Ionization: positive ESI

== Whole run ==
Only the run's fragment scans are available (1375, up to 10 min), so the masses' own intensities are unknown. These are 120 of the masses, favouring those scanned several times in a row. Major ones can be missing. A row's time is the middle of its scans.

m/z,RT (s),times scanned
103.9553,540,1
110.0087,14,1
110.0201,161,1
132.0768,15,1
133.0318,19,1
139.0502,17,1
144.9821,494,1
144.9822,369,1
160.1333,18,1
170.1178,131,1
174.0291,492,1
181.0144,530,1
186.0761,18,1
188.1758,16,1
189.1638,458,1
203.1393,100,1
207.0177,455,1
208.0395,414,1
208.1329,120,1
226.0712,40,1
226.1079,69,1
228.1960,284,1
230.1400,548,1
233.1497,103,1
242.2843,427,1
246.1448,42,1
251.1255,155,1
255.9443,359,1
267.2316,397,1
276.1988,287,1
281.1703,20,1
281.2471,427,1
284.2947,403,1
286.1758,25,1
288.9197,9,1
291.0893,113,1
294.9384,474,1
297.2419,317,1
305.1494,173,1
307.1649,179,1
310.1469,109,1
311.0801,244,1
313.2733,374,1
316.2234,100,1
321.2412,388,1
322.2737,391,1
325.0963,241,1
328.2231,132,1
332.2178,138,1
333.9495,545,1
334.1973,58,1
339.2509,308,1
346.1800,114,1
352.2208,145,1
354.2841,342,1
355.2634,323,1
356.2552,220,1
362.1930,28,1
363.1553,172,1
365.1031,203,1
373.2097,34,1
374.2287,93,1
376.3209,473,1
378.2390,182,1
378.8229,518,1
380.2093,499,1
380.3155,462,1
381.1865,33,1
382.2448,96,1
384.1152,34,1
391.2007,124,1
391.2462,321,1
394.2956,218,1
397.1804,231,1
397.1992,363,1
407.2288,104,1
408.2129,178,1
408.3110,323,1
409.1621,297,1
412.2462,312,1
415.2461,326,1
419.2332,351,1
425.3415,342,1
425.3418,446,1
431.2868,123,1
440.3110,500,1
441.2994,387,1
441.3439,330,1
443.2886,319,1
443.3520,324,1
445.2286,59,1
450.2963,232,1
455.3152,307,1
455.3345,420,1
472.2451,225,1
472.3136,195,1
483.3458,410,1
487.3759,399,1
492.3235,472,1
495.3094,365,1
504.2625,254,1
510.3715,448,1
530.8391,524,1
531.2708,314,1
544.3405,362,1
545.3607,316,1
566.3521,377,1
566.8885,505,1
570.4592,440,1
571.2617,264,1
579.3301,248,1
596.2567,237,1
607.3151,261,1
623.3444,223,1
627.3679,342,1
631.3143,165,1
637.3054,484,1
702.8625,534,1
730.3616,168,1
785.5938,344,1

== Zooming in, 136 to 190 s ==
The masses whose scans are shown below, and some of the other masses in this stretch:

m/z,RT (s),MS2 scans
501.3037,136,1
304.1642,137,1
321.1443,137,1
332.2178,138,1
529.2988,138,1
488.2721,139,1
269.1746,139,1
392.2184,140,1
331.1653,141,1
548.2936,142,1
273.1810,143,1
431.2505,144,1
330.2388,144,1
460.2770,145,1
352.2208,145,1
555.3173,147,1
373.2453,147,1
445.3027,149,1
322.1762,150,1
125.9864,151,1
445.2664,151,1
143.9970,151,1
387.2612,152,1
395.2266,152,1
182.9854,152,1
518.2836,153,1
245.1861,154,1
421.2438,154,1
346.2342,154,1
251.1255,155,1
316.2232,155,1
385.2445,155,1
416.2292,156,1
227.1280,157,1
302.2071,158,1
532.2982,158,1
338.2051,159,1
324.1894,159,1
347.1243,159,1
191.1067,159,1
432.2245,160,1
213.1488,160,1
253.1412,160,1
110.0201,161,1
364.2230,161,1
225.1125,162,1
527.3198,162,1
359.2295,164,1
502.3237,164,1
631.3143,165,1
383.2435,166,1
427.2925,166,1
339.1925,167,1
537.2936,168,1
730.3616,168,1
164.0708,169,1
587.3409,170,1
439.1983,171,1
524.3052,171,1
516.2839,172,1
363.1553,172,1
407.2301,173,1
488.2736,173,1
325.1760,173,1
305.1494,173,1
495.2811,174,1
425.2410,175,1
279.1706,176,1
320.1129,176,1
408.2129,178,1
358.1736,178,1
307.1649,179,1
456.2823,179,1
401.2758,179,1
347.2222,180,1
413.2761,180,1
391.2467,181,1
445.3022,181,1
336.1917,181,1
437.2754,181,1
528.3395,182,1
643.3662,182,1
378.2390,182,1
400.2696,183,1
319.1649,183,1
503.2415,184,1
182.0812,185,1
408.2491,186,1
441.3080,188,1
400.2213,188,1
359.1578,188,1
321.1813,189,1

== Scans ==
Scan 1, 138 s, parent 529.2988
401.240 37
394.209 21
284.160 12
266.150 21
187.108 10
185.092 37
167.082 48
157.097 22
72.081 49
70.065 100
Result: Likely formula C23H40N6O8 ([M+H]+, ion C23H41N6O8+).
Assigned peaks:
- 70.065 C4H8N+
- 72.081 C4H10N+
- 157.097 C7H13N2O2+
- 167.082 C8H11N2O2+
- 185.092 C8H13N2O3+
- 187.108 C8H15N2O3+
- 266.150 C13H20N3O3+
- 284.160 C13H22N3O4+
- 394.209 C18H28N5O5+
- 401.240 C18H33N4O6+

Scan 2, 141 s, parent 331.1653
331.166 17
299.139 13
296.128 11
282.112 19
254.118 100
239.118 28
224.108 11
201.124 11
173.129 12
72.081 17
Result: Likely formula C18H22N2O4 ([M+H]+, ion C18H23N2O4+).
Assigned peaks:
- 72.081 C4H10N+
- 173.129 C8H17N2O2+
- 201.124 C9H17N2O3+
- 224.108 C15H14NO+
- 239.118 C15H15N2O+ (loss of C3H8O3)
- 254.118 C16H16NO2+ (loss of C2H7NO2)
- 282.112 C17H16NO3+
- 296.128 C18H18NO3+ (loss of H2O + NH3)
- 299.139 C17H19N2O3+ (loss of CH4O)
- 331.166 precursor

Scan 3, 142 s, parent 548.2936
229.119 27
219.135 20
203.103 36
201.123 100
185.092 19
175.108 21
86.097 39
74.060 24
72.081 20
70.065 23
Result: Likely formula C23H41N5O10 ([M+H]+, ion C23H42N5O10+). Likely class: Carboxylic acids and derivatives.
Assigned peaks:
- 70.065 C4H8N+
- 72.081 C4H10N+
- 74.060 C3H8NO+
- 86.097 C5H12N+
- 175.108 C7H15N2O3+
- 185.092 C8H13N2O3+
- 201.123 C9H17N2O3+
- 203.103 C8H15N2O4+
- 219.135 C9H19N2O4+
- 229.119 C10H17N2O4+

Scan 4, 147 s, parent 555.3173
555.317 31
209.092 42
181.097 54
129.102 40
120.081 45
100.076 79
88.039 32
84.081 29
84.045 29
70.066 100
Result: Best ion formula, uncertain: C30H43N4O6+.
Assigned peaks:
- 70.066 C4H8N+
- 84.045 C4H6NO+
- 84.081 C5H10N+
- 88.039 C3H6NO2+
- 100.076 C5H10NO+
- 120.081 C8H10N+
- 129.102 C6H13N2O+
- 181.097 C9H13N2O2+
- 209.092 C10H13N2O3+
- 555.317 precursor

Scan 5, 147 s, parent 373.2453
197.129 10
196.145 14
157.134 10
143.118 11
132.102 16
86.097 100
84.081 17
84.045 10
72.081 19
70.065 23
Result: Likely formula C17H32N4O5 ([M+H]+, ion C17H33N4O5+).
Assigned peaks:
- 70.065 C4H8N+
- 72.081 C4H10N+
- 84.045 C4H6NO+
- 84.081 C5H10N+
- 86.097 C5H12N+
- 132.102 C6H14NO2+
- 143.118 C7H15N2O+
- 157.134 C8H17N2O+
- 196.145 C10H18N3O+
- 197.129 C10H17N2O2+
Possible structures for C17H32N4O5 [M+H]+ (probability):
- Gln-Ile-Leu, CCC(C)C(NC(=O)C(N)CCC(N)=O)C(=O)NC(CC(C)C)C(=O)O (0.08)
- Gln-Leu-Ile, CCC(C)C(NC(=O)C(CC(C)C)NC(=O)C(N)CCC(N)=O)C(=O)O (0.05)
- Gln-Leu-Leu, CC(C)CC(NC(=O)C(CC(C)C)NC(=O)C(N)CCC(N)=O)C(=O)O (0.05)
- none of these (0.82)

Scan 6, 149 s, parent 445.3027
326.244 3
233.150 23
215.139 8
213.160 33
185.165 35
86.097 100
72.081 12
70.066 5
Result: Likely formula C21H40N4O6 ([M+H]+, ion C21H41N4O6+).
Assigned peaks:
- 70.066 C4H8N+
- 72.081 C4H10N+
- 86.097 C5H12N+
- 185.165 C10H21N2O+
- 213.160 C11H21N2O2+
- 215.139 C10H19N2O3+
- 233.150 C10H21N2O4+

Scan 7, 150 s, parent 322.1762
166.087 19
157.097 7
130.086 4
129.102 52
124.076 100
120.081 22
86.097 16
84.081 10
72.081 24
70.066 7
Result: Likely formula C16H23N3O4 ([M+H]+, ion C16H24N3O4+).
Assigned peaks:
- 70.066 C4H8N+
- 72.081 C4H10N+
- 84.081 C5H10N+
- 86.097 C5H12N+
- 120.081 C8H10N+
- 124.076 C7H10NO+
- 129.102 C6H13N2O+
- 130.086 C6H12NO2+
- 157.097 C7H13N2O2+
- 166.087 C9H12NO2+

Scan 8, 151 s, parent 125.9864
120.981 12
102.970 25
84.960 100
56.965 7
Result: Reads as calcium adduct ion (CaC3H4NO2+).

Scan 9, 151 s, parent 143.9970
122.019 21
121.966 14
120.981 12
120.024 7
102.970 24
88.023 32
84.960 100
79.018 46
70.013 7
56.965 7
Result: Likely inorganic or metal-containing ion. This scan alone may not settle the call.

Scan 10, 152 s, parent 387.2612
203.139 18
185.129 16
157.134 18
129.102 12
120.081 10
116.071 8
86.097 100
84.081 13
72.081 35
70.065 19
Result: Likely formula C18H34N4O5 ([M+H]+, ion C18H35N4O5+).
Assigned peaks:
- 70.065 C4H8N+
- 72.081 C4H10N+
- 84.081 C5H10N+
- 86.097 C5H12N+
- 116.071 C5H10NO2+
- 120.081 C8H10N+
- 129.102 C6H13N2O+
- 157.134 C8H17N2O+
- 185.129 C9H17N2O2+
- 203.139 C9H19N2O3+
Possible structures for C18H34N4O5 [M+H]+ (probability):
- CCC(C)C(N)C(=O)NC(C)C(=O)NC(C)C(=O)NC(C(=O)O)C(C)CC (0.09)
- CCC(C)C(NC(=O)C(NC(=O)C(C)NC(=O)C(C)N)C(C)CC)C(=O)O (0.06)
- CCC(C)C(NC(=O)C(C)NC(=O)C(C)NC(=O)C(N)CC(C)C)C(=O)O (in silico) (0.03)
- none of these (0.82)

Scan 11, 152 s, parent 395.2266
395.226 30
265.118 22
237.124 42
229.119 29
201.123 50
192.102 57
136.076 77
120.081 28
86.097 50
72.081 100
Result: Elutes with scan 5, and the two masses fit one molecule, C17H32N4O5, as [M+H]+ there and [M+Na]+ here. Tentatively Gln-Leu-Ile, CCC(C)C(NC(=O)C(CC(C)C)NC(=O)C(N)CCC(N)=O)C(=O)O or a related isomer (C17H32N4O5, [M+Na]+). Another ion of the same compound would help confirm this.
Assigned peaks:
- 72.081 C4H10N+
- 86.097 C5H12N+
- 120.081 C8H10N+
- 136.076 C8H10NO+
- 192.102 C11H14NO2+
- 201.123 C9H17N2O3+
- 229.119 C10H17N2O4+
- 237.124 C12H17N2O3+
- 395.226 precursor

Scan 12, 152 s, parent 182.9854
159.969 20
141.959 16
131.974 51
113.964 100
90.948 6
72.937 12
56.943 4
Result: Likely inorganic or metal-containing ion.

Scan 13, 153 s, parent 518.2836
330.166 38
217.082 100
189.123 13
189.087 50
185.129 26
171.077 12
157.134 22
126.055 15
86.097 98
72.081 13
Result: Likely formula C22H39N5O9 ([M+H]+, ion C22H40N5O9+). Likely class: Carboxylic acids and derivatives.
Assigned peaks:
- 72.081 C4H10N+
- 86.097 C5H12N+
- 126.055 C6H8NO2+
- 157.134 C8H17N2O+
- 171.077 C7H11N2O3+
- 185.129 C9H17N2O2+
- 189.087 C7H13N2O4+
- 189.123 C8H17N2O3+
- 217.082 C8H13N2O5+
- 330.166 C14H24N3O6+

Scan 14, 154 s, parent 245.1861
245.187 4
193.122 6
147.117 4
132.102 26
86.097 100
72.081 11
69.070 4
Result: [M+H]+ of H-Leu-Ile-OH (C12H24N2O3); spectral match. CCC(C)C(NC(=O)C(N)CC(C)C)C(=O)O Regioisomers cannot be ruled out by MS2. Belongs to Organic acids and derivatives / Carboxylic acids and derivatives.
Assigned peaks:
- 69.070 C5H9+
- 72.081 C4H10N+
- 86.097 C5H12N+
- 132.102 C6H14NO2+
- 245.187 precursor

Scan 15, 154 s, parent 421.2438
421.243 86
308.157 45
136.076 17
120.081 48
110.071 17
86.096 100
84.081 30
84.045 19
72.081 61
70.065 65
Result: Likely formula C19H34N4O5 ([M+Na]+, ion C19H34N4NaO5+).
Assigned peaks:
- 70.065 C4H8N+
- 72.081 C4H10N+
- 84.045 C4H6NO+
- 84.081 C5H10N+
- 86.096 C5H12N+
- 110.071 C5H8N3+
- 120.081 C8H10N+
- 136.076 C8H10NO+
- 308.157 C13H23N3NaO4+
- 421.243 precursor
Possible structures for C19H34N4O5 [M+Na]+ (probability):
- Ile-Gly-Leu-Pro, CCC(C)C(N)C(=O)NCC(=O)NC(CC(C)C)C(=O)N1CCCC1C(=O)O (0.07)
- CCC(C)C(N)C(=O)NCC(=O)NC(C(=O)N1CCCC1C(=O)O)C(C)CC (in silico) (0.06)
- CCC(C)C(NC(=O)CNC(=O)C(N)CC(C)C)C(=O)N1CCCC1C(=O)O (in silico) (0.03)
- none of these (0.84)

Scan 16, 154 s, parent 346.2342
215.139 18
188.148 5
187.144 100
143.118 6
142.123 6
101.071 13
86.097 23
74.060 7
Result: Likely formula C16H31N3O5 ([M+H]+, ion C16H32N3O5+). Likely class: Polypeptides.
Assigned peaks:
- 74.060 C3H8NO+
- 86.097 C5H12N+
- 101.071 C4H9N2O+
- 142.123 C8H16NO+
- 143.118 C7H15N2O+
- 187.144 C9H19N2O2+
- 215.139 C10H19N2O3+
Possible structures for C16H31N3O5 [M+H]+ (probability):
- Thr-Ile-Ile, CCC(C)C(NC(=O)C(NC(=O)C(N)C(C)O)C(C)CC)C(=O)O (0.13)
- Thr-Ile-Leu, CCC(C)C(NC(=O)C(N)C(C)O)C(=O)NC(CC(C)C)C(=O)O (0.07)
- Thr-Leu-Ile, CCC(C)C(NC(=O)C(CC(C)C)NC(=O)C(N)C(C)O)C(=O)O (0.05)
- none of these (0.75)

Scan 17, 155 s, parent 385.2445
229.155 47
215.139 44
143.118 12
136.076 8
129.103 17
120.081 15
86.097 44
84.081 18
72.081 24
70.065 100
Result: Likely formula C18H32N4O5 ([M+H]+, ion C18H33N4O5+). Likely class: Polypeptides.
Assigned peaks:
- 70.065 C4H8N+
- 72.081 C4H10N+
- 84.081 C5H10N+
- 86.097 C5H12N+
- 120.081 C8H10N+
- 129.103 C6H13N2O+
- 136.076 C8H10NO+
- 143.118 C7H15N2O+
- 215.139 C10H19N2O3+
- 229.155 C11H21N2O3+

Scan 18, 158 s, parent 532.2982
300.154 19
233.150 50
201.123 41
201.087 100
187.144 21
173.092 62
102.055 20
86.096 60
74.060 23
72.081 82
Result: Likely formula C23H41N5O9 ([M+H]+, ion C23H42N5O9+). Likely class: Carboxylic acids and derivatives.
Assigned peaks:
- 72.081 C4H10N+
- 74.060 C3H8NO+
- 86.096 C5H12N+
- 102.055 C4H8NO2+
- 173.092 C7H13N2O3+
- 187.144 C9H19N2O2+
- 201.087 C8H13N2O4+
- 201.123 C9H17N2O3+
- 233.150 C10H21N2O4+
- 300.154 C13H22N3O5+

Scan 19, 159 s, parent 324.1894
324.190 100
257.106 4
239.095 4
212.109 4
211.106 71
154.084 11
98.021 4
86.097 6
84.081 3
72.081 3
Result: Likely formula C14H27N3O4 ([M+Na]+, ion C14H27N3NaO4+).
Assigned peaks:
- 72.081 C4H10N+
- 86.097 C5H12N+
- 98.021 C2H5NNaO2+
- 154.084 C6H13NNaO2+
- 211.106 C8H16N2NaO3+
- 324.190 precursor

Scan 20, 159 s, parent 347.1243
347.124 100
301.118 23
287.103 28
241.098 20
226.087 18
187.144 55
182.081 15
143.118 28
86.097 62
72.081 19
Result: Best ion formula, uncertain: C17H19N2O6+.
Assigned peaks:
- 72.081 C4H10N+
- 86.097 C5H12N+
- 182.081 C9H12NO3+
- 226.087 C14H12NO2+
- 241.098 C14H13N2O2+
- 287.103 C15H15N2O4+ (loss of C2H4O2)
- 301.118 C16H17N2O4+ (loss of CH2O2)
- 347.124 precursor

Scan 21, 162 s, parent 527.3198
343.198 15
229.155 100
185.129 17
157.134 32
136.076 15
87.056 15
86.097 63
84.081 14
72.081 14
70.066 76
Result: Best ion formula, uncertain: C24H43N6O7+.
Assigned peaks:
- 70.066 C4H8N+
- 72.081 C4H10N+
- 84.081 C5H10N+
- 86.097 C5H12N+
- 87.056 C3H7N2O+
- 136.076 C8H10NO+
- 157.134 C8H17N2O+
- 185.129 C9H17N2O2+
- 229.155 C11H21N2O3+
- 343.198 C15H27N4O5+

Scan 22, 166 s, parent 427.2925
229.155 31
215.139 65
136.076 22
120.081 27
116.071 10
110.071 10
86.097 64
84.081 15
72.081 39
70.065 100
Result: Likely formula C21H38N4O5 ([M+H]+, ion C21H39N4O5+). Likely class: Polypeptides.
Assigned peaks:
- 70.065 C4H8N+
- 72.081 C4H10N+
- 84.081 C5H10N+
- 86.097 C5H12N+
- 110.071 C5H8N3+
- 116.071 C5H10NO2+
- 120.081 C8H10N+
- 136.076 C8H10NO+
- 215.139 C10H19N2O3+
- 229.155 C11H21N2O3+

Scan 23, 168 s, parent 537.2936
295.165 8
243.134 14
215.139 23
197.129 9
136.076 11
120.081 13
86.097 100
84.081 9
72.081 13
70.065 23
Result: Likely formula C26H40N4O8 ([M+H]+, ion C26H41N4O8+).
Assigned peaks:
- 70.065 C4H8N+
- 72.081 C4H10N+
- 84.081 C5H10N+
- 86.097 C5H12N+
- 120.081 C8H10N+
- 136.076 C8H10NO+
- 197.129 C10H17N2O2+
- 215.139 C10H19N2O3+
- 243.134 C11H19N2O4+
- 295.165 C15H23N2O4+

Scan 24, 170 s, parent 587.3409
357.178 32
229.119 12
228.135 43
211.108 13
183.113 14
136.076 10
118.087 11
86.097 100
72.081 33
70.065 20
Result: Likely formula C26H46N6O9 ([M+H]+, ion C26H47N6O9+). Likely class: Polypeptides.
Assigned peaks:
- 70.065 C4H8N+
- 72.081 C4H10N+
- 86.097 C5H12N+
- 118.087 C5H12NO2+
- 136.076 C8H10NO+
- 183.113 C9H15N2O2+
- 211.108 C10H15N2O3+
- 228.135 C10H18N3O3+
- 229.119 C10H17N2O4+
- 357.178 C15H25N4O6+

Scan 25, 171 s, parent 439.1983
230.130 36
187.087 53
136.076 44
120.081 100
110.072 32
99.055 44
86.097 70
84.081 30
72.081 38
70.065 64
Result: Tentatively NC(Cc1ccccc1)C(=O)NC(CO)C(=O)NC(Cc1c[nH]c2ccccc12)C(=O)O or a related isomer (C23H26N4O5, [M+H]+).
Assigned peaks:
- 70.065 C4H8N+
- 72.081 C4H10N+
- 84.081 C5H10N+
- 86.097 C5H12N+
- 99.055 C4H7N2O+
- 110.072 C5H8N3+
- 120.081 C8H10N+
- 136.076 C8H10NO+
- 187.087 C11H11N2O+
- 230.130 C13H16N3O+
Possible structures for C23H26N4O5 [M+H]+ (probability):
- NC(CO)C(=O)NC(Cc1ccccc1)C(=O)NC(Cc1c[nH]c2ccccc12)C(=O)O (0.11)
- NC(Cc1ccccc1)C(=O)NC(CO)C(=O)NC(Cc1c[nH]c2ccccc12)C(=O)O (0.11)
- none of these (0.78)

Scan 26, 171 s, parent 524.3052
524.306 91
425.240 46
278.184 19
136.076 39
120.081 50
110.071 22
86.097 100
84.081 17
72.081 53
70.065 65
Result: Fragments with one fitting formula: 136.076 C8H10NO+, 120.081 C8H10N+, 110.071 C5H8N3+, 86.097 C5H12N+, 84.081 C5H10N+, 72.081 C4H10N+, 70.065 C4H8N+. Commonly read as 136.076 (tyrosine immonium), 120.081 (phenylalanine immonium), 110.071 (histidine immonium), though other structures fit.

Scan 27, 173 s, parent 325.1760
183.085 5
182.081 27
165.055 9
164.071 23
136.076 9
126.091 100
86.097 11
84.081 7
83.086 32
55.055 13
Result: Best ion formula, uncertain: C16H25N2O5+.
Assigned peaks:
- 55.055 C4H7+
- 83.086 C6H11+
- 84.081 C5H10N+
- 86.097 C5H12N+
- 126.091 C7H12NO+
- 136.076 C8H10NO+
- 164.071 C9H10NO2+
- 165.055 C9H9O3+
- 182.081 C9H12NO3+

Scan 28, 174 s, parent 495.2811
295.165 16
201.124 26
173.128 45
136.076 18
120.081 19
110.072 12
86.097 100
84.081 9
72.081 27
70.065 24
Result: Likely formula C24H38N4O7 ([M+H]+, ion C24H39N4O7+). Likely class: Polypeptides.
Assigned peaks:
- 70.065 C4H8N+
- 72.081 C4H10N+
- 84.081 C5H10N+
- 86.097 C5H12N+
- 110.072 C5H8N3+
- 120.081 C8H10N+
- 136.076 C8H10NO+
- 173.128 C8H17N2O2+
- 201.124 C9H17N2O3+
- 295.165 C15H23N2O4+
Possible structures for C24H38N4O7 [M+H]+ (probability):
- CCC(C)C(NC(=O)C(N)CO)C(=O)NC(C(=O)NC(Cc1ccc(O)cc1)C(=O)O)C(C)CC (in silico) (0.06)
- CCC(C)C(NC(=O)C(N)CO)C(=O)NC(CC(C)C)C(=O)NC(Cc1ccc(O)cc1)C(=O)O (in silico) (0.04)
- none of these (0.90)

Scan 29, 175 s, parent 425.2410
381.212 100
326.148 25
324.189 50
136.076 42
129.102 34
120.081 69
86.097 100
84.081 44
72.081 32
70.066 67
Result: Fragments with one fitting formula: 129.102 C6H13N2O+, 120.081 C8H10N+, 86.097 C5H12N+, 84.081 C5H10N+, 72.081 C4H10N+, 70.066 C4H8N+. Commonly read as 120.081 (phenylalanine immonium), 86.097 (leucine or isoleucine immonium), 84.081 (lysine or pipecolate immonium), though other structures fit.

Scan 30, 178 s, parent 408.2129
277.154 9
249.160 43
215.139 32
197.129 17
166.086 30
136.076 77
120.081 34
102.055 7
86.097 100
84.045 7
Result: Tentatively Glu-Ile-Phe, CCC(C)C(NC(=O)C(N)CCC(=O)O)C(=O)NC(Cc1ccccc1)C(=O)O or a related isomer (C20H29N3O6, [M+H]+). Likely class: Polypeptides.
Assigned peaks:
- 84.045 C4H6NO+
- 86.097 C5H12N+
- 102.055 C4H8NO2+
- 120.081 C8H10N+
- 136.076 C8H10NO+
- 166.086 C9H12NO2+
- 197.129 C10H17N2O2+
- 215.139 C10H19N2O3+
- 249.160 C14H21N2O2+
- 277.154 C15H21N2O3+
Possible structures for C20H29N3O6 [M+H]+ (probability):
- Glu-Ile-Phe, CCC(C)C(NC(=O)C(N)CCC(=O)O)C(=O)NC(Cc1ccccc1)C(=O)O (0.14)
- Glu-Leu-Phe, CC(C)CC(NC(=O)C(N)CCC(=O)O)C(=O)NC(Cc1ccccc1)C(=O)O (0.03)
- none of these (0.83)

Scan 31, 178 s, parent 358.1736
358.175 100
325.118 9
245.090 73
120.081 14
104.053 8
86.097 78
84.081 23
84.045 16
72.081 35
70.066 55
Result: Likely formula C17H25N3O4 ([M+Na]+, ion C17H25N3NaO4+). Another ion of the same compound would help confirm this.
Assigned peaks:
- 70.066 C4H8N+
- 72.081 C4H10N+
- 84.045 C4H6NO+
- 84.081 C5H10N+
- 86.097 C5H12N+
- 120.081 C8H10N+
- 245.090 C11H14N2NaO3+
- 358.175 precursor

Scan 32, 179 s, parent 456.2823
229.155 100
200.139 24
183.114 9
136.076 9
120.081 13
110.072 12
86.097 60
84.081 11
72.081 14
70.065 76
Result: The ion is C21H38N5O6+. Likely class: Polypeptides.
Assigned peaks:
- 70.065 C4H8N+
- 72.081 C4H10N+
- 84.081 C5H10N+
- 86.097 C5H12N+
- 110.072 C5H8N3+
- 120.081 C8H10N+
- 136.076 C8H10NO+
- 183.114 C9H15N2O2+
- 200.139 C9H18N3O2+
- 229.155 C11H21N2O3+

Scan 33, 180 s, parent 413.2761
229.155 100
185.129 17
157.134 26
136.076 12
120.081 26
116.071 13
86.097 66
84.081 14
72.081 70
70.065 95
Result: Likely formula C20H36N4O5 ([M+H]+, ion C20H37N4O5+). Likely class: Polypeptides.
Assigned peaks:
- 70.065 C4H8N+
- 72.081 C4H10N+
- 84.081 C5H10N+
- 86.097 C5H12N+
- 116.071 C5H10NO2+
- 120.081 C8H10N+
- 136.076 C8H10NO+
- 157.134 C8H17N2O+
- 185.129 C9H17N2O2+
- 229.155 C11H21N2O3+

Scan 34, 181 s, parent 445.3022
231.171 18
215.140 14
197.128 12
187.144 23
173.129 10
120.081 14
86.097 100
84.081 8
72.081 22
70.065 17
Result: Likely formula C21H40N4O6 ([M+H]+, ion C21H41N4O6+).
Assigned peaks:
- 70.065 C4H8N+
- 72.081 C4H10N+
- 84.081 C5H10N+
- 86.097 C5H12N+
- 120.081 C8H10N+
- 173.129 C8H17N2O2+
- 187.144 C9H19N2O2+
- 197.128 C10H17N2O2+
- 215.140 C10H19N2O3+
- 231.171 C11H23N2O3+

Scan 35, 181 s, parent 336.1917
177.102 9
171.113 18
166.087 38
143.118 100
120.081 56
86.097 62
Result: Comes out with scan 31, and together they fit one molecule, C17H25N3O4, as [M+Na]+ there and [M+H]+ here. Tentatively Gly-Leu-Phe, CC(C)CC(NC(=O)CN)C(=O)NC(Cc1ccccc1)C(=O)O or a related isomer (C17H25N3O4, [M+H]+).
Assigned peaks:
- 86.097 C5H12N+
- 120.081 C8H10N+
- 143.118 C7H15N2O+
- 166.087 C9H12NO2+
- 171.113 C8H15N2O2+
- 177.102 C10H13N2O+
Possible structures for C17H25N3O4 [M+H]+ (probability):
- Gly-Leu-Phe, CC(C)CC(NC(=O)CN)C(=O)NC(Cc1ccccc1)C(=O)O (0.29)
- Gly-Phe-Leu, CC(C)CC(NC(=O)C(Cc1ccccc1)NC(=O)CN)C(=O)O (0.05)
- Gly-Phe-Ile, CCC(C)C(NC(=O)C(Cc1ccccc1)NC(=O)CN)C(=O)O (0.05)
- Gly-Ile-Phe, CCC(C)C(NC(=O)CN)C(=O)NC(Cc1ccccc1)C(=O)O (0.05)
- none of these (0.56)

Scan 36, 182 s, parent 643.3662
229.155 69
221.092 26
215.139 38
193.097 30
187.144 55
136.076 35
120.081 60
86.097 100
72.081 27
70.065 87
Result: Best ion formula, uncertain: C29H51N6O10+. Another ion of the same compound would help confirm this.
Assigned peaks:
- 70.065 C4H8N+
- 72.081 C4H10N+
- 86.097 C5H12N+
- 120.081 C8H10N+
- 136.076 C8H10NO+
- 187.144 C9H19N2O2+
- 193.097 C10H13N2O2+
- 215.139 C10H19N2O3+
- 221.092 C11H13N2O3+
- 229.155 C11H21N2O3+

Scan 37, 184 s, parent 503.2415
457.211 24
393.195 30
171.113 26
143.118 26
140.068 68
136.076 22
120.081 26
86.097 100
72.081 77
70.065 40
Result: Fragments with one fitting formula: 143.118 C7H15N2O+, 136.076 C8H10NO+, 120.081 C8H10N+, 86.097 C5H12N+, 72.081 C4H10N+, 70.065 C4H8N+. Commonly read as 136.076 (tyrosine immonium), 120.081 (phenylalanine immonium), 86.097 (leucine or isoleucine immonium), though other structures fit.

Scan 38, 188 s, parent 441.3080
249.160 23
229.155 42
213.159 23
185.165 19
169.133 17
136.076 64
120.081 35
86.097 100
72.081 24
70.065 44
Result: Likely formula C22H40N4O5 ([M+H]+, ion C22H41N4O5+).
Assigned peaks:
- 70.065 C4H8N+
- 72.081 C4H10N+
- 86.097 C5H12N+
- 120.081 C8H10N+
- 136.076 C8H10NO+
- 169.133 C9H17N2O+
- 185.165 C10H21N2O+
- 213.159 C11H21N2O2+
- 229.155 C11H21N2O3+
- 249.160 C14H21N2O2+

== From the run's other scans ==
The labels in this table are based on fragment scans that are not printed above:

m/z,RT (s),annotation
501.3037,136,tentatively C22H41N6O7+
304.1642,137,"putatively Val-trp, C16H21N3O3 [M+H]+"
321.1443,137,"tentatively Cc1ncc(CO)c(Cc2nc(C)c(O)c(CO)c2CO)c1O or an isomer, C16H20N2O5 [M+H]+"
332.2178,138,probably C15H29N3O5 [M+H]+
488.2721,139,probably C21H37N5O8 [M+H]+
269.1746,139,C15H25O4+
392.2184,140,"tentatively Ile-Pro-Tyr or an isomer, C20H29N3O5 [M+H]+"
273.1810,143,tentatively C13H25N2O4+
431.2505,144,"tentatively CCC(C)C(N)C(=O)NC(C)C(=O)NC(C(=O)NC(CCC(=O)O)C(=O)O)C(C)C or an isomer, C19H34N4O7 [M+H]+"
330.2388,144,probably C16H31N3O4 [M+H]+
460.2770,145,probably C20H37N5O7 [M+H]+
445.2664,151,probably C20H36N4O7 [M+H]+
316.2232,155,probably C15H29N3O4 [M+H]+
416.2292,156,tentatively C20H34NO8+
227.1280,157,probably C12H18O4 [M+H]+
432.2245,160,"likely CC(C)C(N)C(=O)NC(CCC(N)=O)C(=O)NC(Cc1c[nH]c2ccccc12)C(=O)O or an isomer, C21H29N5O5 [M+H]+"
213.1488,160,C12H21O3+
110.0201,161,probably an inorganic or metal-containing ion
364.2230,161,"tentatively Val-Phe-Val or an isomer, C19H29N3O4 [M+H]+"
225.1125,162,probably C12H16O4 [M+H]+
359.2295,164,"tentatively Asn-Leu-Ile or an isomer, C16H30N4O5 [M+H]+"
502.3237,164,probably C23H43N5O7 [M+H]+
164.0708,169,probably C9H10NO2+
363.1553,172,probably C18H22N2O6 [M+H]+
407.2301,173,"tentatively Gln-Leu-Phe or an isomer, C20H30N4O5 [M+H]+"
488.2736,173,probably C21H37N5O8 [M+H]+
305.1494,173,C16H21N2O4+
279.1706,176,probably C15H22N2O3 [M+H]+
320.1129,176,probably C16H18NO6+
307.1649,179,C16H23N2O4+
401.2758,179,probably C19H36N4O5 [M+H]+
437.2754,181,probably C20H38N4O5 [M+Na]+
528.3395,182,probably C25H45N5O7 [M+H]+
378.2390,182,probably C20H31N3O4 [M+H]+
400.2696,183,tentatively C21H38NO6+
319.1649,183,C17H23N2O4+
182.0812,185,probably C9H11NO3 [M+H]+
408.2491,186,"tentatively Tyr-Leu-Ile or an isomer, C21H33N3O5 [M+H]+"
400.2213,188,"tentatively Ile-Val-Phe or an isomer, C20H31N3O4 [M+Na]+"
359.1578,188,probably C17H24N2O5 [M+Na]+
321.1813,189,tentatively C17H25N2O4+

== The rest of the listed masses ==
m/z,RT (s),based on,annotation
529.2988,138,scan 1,probably C23H40N6O8 [M+H]+
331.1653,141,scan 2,probably C18H22N2O4 [M+H]+
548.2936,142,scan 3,probably C23H41N5O10 [M+H]+
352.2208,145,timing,probably [M+Na]+ of the molecule that gives 330.2388 (C16H31N3O4)
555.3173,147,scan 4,tentatively C30H43N4O6+
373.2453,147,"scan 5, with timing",probably [M+H]+ of the molecule that gives 395.2266 (tentatively Gln-Leu-Ile or an isomer)
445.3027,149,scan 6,probably C21H40N4O6 [M+H]+
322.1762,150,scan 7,probably C16H23N3O4 [M+H]+
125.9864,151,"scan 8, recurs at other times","probably a calcium adduct ion (perhaps background, or a peak's tail)"
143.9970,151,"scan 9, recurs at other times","probably an inorganic or metal-containing ion (perhaps background, or a peak's tail)"
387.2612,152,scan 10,probably C18H34N4O5 [M+H]+
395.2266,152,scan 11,"tentatively Gln-Leu-Ile or an isomer, C17H32N4O5 [M+Na]+"
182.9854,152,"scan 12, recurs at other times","probably an inorganic or metal-containing ion (perhaps background, or a peak's tail)"
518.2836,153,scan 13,probably C22H39N5O9 [M+H]+
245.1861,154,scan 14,"putatively H-Leu-Ile-OH or an isomer, C12H24N2O3 [M+H]+"
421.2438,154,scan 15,probably C19H34N4O5 [M+Na]+
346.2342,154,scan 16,probably C16H31N3O5 [M+H]+
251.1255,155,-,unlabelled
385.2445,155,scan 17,probably C18H32N4O5 [M+H]+
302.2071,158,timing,probably [M+H]+ of the molecule that gives 324.1894 (C14H27N3O4)
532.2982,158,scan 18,probably C23H41N5O9 [M+H]+
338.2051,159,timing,probably [M+Na]+ of the molecule that gives 316.2232 (C15H29N3O4)
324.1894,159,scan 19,probably C14H27N3O4 [M+Na]+
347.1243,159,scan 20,tentatively C17H19N2O6+
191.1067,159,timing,probably [M+H-2H2O]+ of the molecule that gives 227.1280 (C12H18O4)
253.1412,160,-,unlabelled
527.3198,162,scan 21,tentatively C24H43N6O7+
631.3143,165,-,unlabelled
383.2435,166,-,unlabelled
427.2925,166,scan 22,probably C21H38N4O5 [M+H]+
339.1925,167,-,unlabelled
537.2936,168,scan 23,probably C26H40N4O8 [M+H]+
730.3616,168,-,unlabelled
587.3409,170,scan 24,probably C26H46N6O9 [M+H]+
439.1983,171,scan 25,"tentatively NC(Cc1ccccc1)C(=O)NC(CO)C(=O)NC(Cc1c[nH]c2ccccc12)C(=O)O or an isomer, C23H26N4O5 [M+H]+"
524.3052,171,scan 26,unlabelled
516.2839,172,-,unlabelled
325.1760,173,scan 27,tentatively C16H25N2O5+
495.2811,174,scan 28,probably C24H38N4O7 [M+H]+
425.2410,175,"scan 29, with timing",probably [M+NH4]+ of the molecule that gives 408.2129 (tentatively Glu-Ile-Phe or an isomer)
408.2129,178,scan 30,"tentatively Glu-Ile-Phe or an isomer, C20H29N3O6 [M+H]+"
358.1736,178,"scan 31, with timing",probably [M+Na]+ of the molecule that gives 336.1917 (tentatively Gly-Leu-Phe or an isomer)
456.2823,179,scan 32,C21H38N5O6+
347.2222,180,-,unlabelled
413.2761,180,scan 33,probably C20H36N4O5 [M+H]+
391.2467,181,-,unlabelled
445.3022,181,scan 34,probably C21H40N4O6 [M+H]+
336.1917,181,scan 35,"tentatively Gly-Leu-Phe or an isomer, C17H25N3O4 [M+H]+"
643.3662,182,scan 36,tentatively C29H51N6O10+
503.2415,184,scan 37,unlabelled
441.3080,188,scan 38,probably C22H40N4O5 [M+H]+

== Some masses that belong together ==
- At 144 s, 2 masses probably come from one molecule, C16H31N3O4: 330.2388 [M+H]+ and 352.2208 [M+Na]+.
- At 152 s, 2 masses probably come from one molecule, tentatively Gln-Leu-Ile or an isomer (C17H32N4O5): 395.2266 [M+Na]+ and 373.2453 [M+H]+.
- At 155 s, 2 masses probably come from one molecule, C15H29N3O4: 316.2232 [M+H]+ and 338.2051 [M+Na]+.
- At 157 s, 2 masses probably come from one molecule, C12H18O4: 227.1280 [M+H]+ and 191.1067 [M+H-2H2O]+.
- At 159 s, 2 masses probably come from one molecule, C14H27N3O4: 324.1894 [M+Na]+ and 302.2071 [M+H]+.
- At 178 s, 2 masses probably come from one molecule, tentatively Glu-Ile-Phe or an isomer (C20H29N3O6): 408.2129 [M+H]+ and 425.2410 [M+NH4]+.
- At 181 s, 2 masses probably come from one molecule, tentatively Gly-Leu-Phe or an isomer (C17H25N3O4): 336.1917 [M+H]+ and 358.1736 [M+Na]+.